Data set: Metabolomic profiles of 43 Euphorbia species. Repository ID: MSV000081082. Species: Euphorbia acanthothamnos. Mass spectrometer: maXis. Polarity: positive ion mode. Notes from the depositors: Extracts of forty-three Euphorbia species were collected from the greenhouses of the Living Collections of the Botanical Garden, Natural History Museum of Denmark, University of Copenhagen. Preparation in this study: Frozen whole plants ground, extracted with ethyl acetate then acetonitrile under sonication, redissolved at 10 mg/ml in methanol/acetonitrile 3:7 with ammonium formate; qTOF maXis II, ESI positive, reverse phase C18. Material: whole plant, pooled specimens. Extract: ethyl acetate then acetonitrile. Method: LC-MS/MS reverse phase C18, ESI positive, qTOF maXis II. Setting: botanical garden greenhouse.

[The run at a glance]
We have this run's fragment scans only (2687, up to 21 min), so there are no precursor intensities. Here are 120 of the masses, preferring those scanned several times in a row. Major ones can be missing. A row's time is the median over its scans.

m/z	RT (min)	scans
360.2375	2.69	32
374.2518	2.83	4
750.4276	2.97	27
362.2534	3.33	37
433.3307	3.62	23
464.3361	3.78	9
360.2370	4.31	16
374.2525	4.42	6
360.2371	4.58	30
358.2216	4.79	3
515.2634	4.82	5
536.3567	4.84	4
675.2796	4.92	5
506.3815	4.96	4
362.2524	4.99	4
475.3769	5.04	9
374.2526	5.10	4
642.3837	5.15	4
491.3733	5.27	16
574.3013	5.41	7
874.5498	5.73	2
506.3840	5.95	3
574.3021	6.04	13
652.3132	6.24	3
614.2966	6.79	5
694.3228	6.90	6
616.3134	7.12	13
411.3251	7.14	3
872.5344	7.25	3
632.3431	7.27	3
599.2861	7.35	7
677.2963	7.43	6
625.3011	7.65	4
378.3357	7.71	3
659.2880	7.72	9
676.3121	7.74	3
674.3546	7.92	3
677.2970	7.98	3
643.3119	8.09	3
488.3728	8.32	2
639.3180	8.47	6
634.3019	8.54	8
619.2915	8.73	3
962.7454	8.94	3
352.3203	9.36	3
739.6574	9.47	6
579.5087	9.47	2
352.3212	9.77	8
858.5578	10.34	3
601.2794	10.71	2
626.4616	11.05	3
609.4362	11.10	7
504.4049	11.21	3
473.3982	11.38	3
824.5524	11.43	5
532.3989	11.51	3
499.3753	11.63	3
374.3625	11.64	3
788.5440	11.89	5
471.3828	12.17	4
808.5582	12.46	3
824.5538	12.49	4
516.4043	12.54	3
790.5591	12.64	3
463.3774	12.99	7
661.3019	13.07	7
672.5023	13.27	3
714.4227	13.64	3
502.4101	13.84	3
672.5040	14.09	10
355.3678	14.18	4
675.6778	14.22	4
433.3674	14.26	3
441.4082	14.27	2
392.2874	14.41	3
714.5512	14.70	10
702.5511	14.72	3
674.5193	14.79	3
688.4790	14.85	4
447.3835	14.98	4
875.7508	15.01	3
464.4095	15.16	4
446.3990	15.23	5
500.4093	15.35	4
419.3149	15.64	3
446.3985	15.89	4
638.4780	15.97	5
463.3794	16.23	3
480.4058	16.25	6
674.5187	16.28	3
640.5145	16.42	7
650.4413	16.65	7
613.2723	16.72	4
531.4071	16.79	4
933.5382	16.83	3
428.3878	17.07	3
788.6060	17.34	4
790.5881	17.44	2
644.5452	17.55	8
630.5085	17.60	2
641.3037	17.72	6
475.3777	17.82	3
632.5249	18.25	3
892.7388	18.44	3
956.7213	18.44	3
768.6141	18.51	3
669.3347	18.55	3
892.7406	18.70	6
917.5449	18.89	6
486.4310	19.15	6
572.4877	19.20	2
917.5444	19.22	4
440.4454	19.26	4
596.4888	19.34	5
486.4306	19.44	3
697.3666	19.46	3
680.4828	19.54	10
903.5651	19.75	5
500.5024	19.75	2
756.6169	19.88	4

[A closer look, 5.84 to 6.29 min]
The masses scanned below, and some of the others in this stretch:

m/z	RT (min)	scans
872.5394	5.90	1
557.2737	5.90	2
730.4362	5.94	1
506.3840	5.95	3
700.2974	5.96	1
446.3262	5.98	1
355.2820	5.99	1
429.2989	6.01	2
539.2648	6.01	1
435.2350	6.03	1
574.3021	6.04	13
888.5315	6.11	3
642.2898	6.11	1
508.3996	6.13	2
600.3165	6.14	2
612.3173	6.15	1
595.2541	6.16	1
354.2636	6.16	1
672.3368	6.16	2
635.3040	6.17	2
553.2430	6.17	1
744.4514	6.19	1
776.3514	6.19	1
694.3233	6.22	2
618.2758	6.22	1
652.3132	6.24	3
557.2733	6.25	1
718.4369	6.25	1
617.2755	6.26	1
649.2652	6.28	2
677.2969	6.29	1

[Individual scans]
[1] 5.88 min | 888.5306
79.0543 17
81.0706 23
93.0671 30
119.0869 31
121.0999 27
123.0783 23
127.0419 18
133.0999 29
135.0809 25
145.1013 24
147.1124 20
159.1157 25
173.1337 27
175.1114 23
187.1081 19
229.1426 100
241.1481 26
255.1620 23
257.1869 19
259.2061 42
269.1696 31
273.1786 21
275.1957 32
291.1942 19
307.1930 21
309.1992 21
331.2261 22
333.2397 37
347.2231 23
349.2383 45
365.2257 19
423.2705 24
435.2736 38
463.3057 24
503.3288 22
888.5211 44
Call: Tentative composition C45H78NO16+.

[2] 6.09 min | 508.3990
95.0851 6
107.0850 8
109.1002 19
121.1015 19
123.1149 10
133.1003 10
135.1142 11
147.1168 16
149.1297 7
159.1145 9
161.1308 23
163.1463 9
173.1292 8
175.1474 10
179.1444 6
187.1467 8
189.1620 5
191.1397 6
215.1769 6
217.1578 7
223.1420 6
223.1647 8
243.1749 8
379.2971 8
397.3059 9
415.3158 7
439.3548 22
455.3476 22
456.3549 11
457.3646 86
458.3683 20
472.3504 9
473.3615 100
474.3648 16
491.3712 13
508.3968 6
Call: Likely formula C30H50O5 ([M+NH4]+, ion C30H54NO5+). Estimated probability 0.96.
Peak assignments: 95.0851 = C7H11+ | 107.0850 = C8H11+ | 109.1002 = C8H13+ | 133.1003 = C10H13+ | 147.1168 = C11H15+ | 163.1463 = C12H19+ | 175.1474 = C13H19+ | 187.1467 = C14H19+ | 189.1620 = C14H21+ | 217.1578 = C15H21O+ | 379.2971 = C27H39O+ | 397.3059 = C27H41O2+ | 455.3476 = C30H47O3+ | 456.3549 = C30H48O3+• | 473.3615 = C30H49O4+ | 491.3712 = C30H51O5+ | 508.3968 = precursor

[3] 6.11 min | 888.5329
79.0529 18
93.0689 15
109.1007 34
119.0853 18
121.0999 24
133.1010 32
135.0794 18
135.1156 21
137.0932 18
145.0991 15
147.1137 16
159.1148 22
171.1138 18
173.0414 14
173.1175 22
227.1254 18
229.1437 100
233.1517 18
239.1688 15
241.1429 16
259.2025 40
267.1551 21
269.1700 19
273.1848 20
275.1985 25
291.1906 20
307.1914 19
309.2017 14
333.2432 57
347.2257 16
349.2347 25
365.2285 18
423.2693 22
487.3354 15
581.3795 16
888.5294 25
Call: By mass alone: 135.1156 C10H15+, 135.0794 C9H11O+, 133.1010 C10H13+, 119.0853 C9H11+, 109.1007 C8H13+, 93.0689 C7H9+.

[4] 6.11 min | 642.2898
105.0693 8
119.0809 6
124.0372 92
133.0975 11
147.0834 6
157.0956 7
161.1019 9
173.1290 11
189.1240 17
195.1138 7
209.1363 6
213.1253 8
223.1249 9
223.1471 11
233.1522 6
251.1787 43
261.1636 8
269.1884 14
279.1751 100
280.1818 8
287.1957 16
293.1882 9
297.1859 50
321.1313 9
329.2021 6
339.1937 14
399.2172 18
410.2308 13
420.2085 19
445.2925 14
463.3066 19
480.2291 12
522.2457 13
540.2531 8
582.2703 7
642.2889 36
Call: By mass alone: 119.0809 C4H11N2O2+, 105.0693 C8H9+.

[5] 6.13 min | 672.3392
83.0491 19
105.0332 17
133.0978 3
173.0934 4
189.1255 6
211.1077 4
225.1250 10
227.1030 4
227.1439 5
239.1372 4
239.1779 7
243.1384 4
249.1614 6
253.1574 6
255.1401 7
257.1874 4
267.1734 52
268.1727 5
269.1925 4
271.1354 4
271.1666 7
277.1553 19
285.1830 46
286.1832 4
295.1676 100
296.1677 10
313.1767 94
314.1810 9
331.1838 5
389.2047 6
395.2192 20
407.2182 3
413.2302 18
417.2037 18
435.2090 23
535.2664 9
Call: The ion is C36H50NO11+. Estimated probability 0.99.
Peak assignments: 83.0491 = C5H7O+ | 105.0332 = C7H5O+ | 189.1255 = C13H17O+ | 225.1250 = C16H17O+ | 239.1779 = C18H23+ | 249.1614 = C19H21+ | 253.1574 = C18H21O+ | 267.1734 = C19H23O+ | 268.1727 = C11H26NO6+ | 271.1666 = C18H23O2+ | 285.1830 = C19H25O2+ | 295.1676 = C20H23O2+ | 296.1677 = C12H26NO7+ | 313.1767 = C20H25O3+ | 395.2192 = C25H31O4+ | 413.2302 = C25H33O5+ | 417.2037 = C27H29O4+ | 435.2090 = C19H33NO10+• | 535.2664 = C32H39O7+

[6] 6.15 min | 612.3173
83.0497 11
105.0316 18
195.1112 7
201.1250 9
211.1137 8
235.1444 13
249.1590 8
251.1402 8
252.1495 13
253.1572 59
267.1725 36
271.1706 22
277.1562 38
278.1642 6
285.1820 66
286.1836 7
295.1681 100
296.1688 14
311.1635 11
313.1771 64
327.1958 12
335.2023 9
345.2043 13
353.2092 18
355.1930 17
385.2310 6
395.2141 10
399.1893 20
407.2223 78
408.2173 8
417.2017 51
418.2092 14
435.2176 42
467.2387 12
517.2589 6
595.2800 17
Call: Tentative composition C34H46NO9+. Estimated probability 0.57.
Peak assignments: 252.1495 = C18H20O+• | 253.1572 = C18H21O+ | 267.1725 = C19H23O+ | 277.1562 = C20H21O+ | 285.1820 = C19H25O2+ | 295.1681 = C20H23O2+ | 311.1635 = C20H23O3+ | 313.1771 = C20H25O3+ | 327.1958 = C24H25N+• | 345.2043 = C21H29O4+ | 353.2092 = C23H29O3+ | 355.1930 = C15H31O9+ | 417.2017 = C27H29O4+ | 467.2387 = C28H35O6+

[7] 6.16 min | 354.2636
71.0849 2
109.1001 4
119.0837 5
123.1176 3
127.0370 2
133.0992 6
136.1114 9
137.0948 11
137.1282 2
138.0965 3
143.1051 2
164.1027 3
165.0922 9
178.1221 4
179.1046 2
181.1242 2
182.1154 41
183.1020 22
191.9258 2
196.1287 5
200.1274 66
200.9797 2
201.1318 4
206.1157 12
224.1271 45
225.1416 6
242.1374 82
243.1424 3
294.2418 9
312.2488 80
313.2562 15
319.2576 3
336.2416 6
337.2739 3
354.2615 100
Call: Mass differences fit C2H4O2 to 294.2418. By mass alone: 136.1114 C9H14N+, 109.1001 C8H13+.

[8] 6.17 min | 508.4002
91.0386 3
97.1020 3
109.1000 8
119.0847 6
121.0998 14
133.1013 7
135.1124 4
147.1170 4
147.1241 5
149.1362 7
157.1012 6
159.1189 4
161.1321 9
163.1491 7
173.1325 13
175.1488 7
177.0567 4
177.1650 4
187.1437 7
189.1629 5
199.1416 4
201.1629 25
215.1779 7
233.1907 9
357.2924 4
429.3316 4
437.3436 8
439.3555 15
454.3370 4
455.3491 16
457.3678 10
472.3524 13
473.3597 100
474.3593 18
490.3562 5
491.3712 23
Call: Tentative composition C30H54NO5+. Estimated probability 0.57.
Peak assignments: 109.1000 = C8H13+ | 119.0847 = C9H11+ | 133.1013 = C10H13+ | 189.1629 = C14H21+ | 201.1629 = C15H21+ | 215.1779 = C16H23+ | 429.3316 = C28H45O3+ | 455.3491 = C30H47O3+ | 472.3524 = C30H48O4+• | 473.3597 = C30H49O4+ | 491.3712 = C30H51O5+

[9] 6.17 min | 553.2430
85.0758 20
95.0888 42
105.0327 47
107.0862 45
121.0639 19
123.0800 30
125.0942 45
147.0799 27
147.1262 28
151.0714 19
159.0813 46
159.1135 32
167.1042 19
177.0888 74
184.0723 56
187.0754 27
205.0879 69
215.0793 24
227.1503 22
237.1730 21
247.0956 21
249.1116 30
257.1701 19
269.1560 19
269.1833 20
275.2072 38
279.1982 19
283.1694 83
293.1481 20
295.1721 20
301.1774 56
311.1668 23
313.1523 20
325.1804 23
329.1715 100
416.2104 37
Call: By mass alone: 123.0800 C8H11O+, 121.0639 C8H9O+, 85.0758 C4H9N2+.

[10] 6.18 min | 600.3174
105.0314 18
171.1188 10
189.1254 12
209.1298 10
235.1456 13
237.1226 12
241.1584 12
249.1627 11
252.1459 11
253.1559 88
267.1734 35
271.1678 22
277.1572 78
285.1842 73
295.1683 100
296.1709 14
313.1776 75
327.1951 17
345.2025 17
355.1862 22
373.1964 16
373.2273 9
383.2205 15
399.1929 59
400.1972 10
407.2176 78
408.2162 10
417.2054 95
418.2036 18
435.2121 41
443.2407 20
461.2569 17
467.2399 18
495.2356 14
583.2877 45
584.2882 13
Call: Mass differences fit NH3 to 583.2877.

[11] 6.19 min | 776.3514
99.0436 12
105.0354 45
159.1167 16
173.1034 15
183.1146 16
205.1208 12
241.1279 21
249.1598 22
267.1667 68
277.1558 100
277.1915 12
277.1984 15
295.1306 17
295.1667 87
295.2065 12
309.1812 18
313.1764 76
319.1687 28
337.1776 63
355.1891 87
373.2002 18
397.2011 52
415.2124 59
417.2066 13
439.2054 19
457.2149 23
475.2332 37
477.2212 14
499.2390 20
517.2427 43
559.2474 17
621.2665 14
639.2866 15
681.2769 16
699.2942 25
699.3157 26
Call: The ion is C39H54NO15+. Estimated probability 0.99.
Peak assignments: 99.0436 = C5H7O2+ | 159.1167 = C12H15+ | 205.1208 = C13H17O2+ | 277.1558 = C20H21O+ | 277.1984 = C14H29O5+ | 295.1306 = C19H19O3+ | 295.1667 = C20H23O2+ | 313.1764 = C20H25O3+ | 337.1776 = C22H25O3+ | 355.1891 = C22H27O4+ | 373.2002 = C22H29O5+ | 397.2011 = C27H27NO2+• | 415.2124 = C27H29NO3+• | 417.2066 = C30H27NO+• | 475.2332 = C29H33NO5+• | 499.2390 = C24H37NO10+• | 517.2427 = C31H35NO6+• | 639.2866 = C31H45NO13+• | 699.2942 = C37H47O13+ | 699.3157 = C34H51O15+

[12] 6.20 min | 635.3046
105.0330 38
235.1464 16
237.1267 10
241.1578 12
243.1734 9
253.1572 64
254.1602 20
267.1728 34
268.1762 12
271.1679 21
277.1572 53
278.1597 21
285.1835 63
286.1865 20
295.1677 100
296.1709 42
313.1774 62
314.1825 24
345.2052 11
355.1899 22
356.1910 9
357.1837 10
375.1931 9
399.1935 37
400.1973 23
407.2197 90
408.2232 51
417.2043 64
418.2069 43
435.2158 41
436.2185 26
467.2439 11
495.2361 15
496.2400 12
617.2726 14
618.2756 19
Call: Mass differences fit NH3 to 618.2756.

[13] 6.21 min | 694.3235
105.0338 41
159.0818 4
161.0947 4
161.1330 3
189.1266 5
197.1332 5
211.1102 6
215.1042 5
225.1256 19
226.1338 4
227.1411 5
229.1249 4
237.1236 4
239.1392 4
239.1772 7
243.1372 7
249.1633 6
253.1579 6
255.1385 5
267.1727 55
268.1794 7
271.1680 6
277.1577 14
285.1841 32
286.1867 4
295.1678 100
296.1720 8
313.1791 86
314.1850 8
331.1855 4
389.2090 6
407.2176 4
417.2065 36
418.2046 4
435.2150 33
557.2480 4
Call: Likely formula C38H44O11 ([M+NH4]+, ion C38H48NO11+). Estimated probability 0.95.
Peak assignments: 161.0947 = C11H13O+ | 189.1266 = C13H17O+ | 211.1102 = C15H15O+ | 225.1256 = C16H17O+ | 227.1411 = C16H19O+ | 239.1772 = C18H23+ | 243.1372 = C16H19O2+ | 249.1633 = C19H21+ | 253.1579 = C18H21O+ | 267.1727 = C19H23O+ | 271.1680 = C18H23O2+ | 277.1577 = C20H21O+ | 285.1841 = C19H25O2+ | 295.1678 = C20H23O2+ | 313.1791 = C20H25O3+ | 389.2090 = C26H29O3+ | 418.2046 = C19H32NO9+ | 435.2150 = C27H31O5+

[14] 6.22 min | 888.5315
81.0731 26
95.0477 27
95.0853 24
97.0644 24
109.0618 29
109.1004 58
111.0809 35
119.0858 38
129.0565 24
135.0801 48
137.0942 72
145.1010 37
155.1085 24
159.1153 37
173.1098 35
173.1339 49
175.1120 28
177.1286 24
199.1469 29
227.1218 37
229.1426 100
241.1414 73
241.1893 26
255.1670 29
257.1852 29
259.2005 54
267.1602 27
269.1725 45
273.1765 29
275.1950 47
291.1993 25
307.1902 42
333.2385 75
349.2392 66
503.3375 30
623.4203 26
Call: By mass alone: 159.1153 C12H15+, 135.0801 C9H11O+, 109.1004 C8H13+, 97.0644 C6H9O+, 95.0853 C7H11+.

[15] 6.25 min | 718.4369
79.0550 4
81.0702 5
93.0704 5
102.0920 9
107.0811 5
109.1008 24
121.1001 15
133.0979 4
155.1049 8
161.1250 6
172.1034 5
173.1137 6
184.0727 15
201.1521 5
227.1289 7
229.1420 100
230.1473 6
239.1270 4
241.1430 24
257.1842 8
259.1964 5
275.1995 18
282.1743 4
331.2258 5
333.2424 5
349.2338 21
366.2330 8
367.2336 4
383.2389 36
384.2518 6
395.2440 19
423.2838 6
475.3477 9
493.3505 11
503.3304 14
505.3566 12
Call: By mass alone: 109.1008 C8H13+.

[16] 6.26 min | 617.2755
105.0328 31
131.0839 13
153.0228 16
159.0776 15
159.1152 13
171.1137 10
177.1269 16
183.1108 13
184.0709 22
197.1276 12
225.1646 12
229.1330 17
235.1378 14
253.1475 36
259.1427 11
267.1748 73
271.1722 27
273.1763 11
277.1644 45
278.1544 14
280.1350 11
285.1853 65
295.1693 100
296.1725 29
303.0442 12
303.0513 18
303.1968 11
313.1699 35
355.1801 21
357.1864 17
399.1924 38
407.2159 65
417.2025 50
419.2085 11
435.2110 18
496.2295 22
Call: By mass alone: 159.1152 C12H15+.

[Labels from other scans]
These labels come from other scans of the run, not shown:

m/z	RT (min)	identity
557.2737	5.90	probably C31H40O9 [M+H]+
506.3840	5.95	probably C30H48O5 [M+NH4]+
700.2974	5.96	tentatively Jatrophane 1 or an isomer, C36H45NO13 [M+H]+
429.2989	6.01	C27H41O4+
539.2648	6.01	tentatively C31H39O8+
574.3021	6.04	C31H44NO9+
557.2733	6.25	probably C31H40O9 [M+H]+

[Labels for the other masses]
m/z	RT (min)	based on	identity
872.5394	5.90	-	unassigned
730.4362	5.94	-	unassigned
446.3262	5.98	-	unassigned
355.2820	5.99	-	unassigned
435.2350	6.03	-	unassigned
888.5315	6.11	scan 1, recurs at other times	tentatively C45H78NO16+ (perhaps background, or a peak's tail)
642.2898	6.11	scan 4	unassigned
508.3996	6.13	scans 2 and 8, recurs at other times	probably C30H50O5 [M+NH4]+ (perhaps background, or a peak's tail)
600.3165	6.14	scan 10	unassigned
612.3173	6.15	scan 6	tentatively C34H46NO9+
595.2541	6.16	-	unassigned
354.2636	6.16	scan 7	unassigned
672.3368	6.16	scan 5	C36H50NO11+
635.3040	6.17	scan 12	unassigned
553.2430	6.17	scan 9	unassigned
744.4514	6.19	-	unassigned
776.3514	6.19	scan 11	C39H54NO15+
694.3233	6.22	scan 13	probably C38H44O11 [M+NH4]+
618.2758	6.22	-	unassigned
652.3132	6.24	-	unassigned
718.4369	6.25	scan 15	unassigned
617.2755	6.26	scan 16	unassigned
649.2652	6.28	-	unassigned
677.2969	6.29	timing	probably [M+H]+ of the molecule that gives 694.3233 (C38H44O11)

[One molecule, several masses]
- At 6.22 min, 2 masses probably come from one molecule, C38H44O11: 694.3233 [M+NH4]+ and 677.2969 [M+H]+.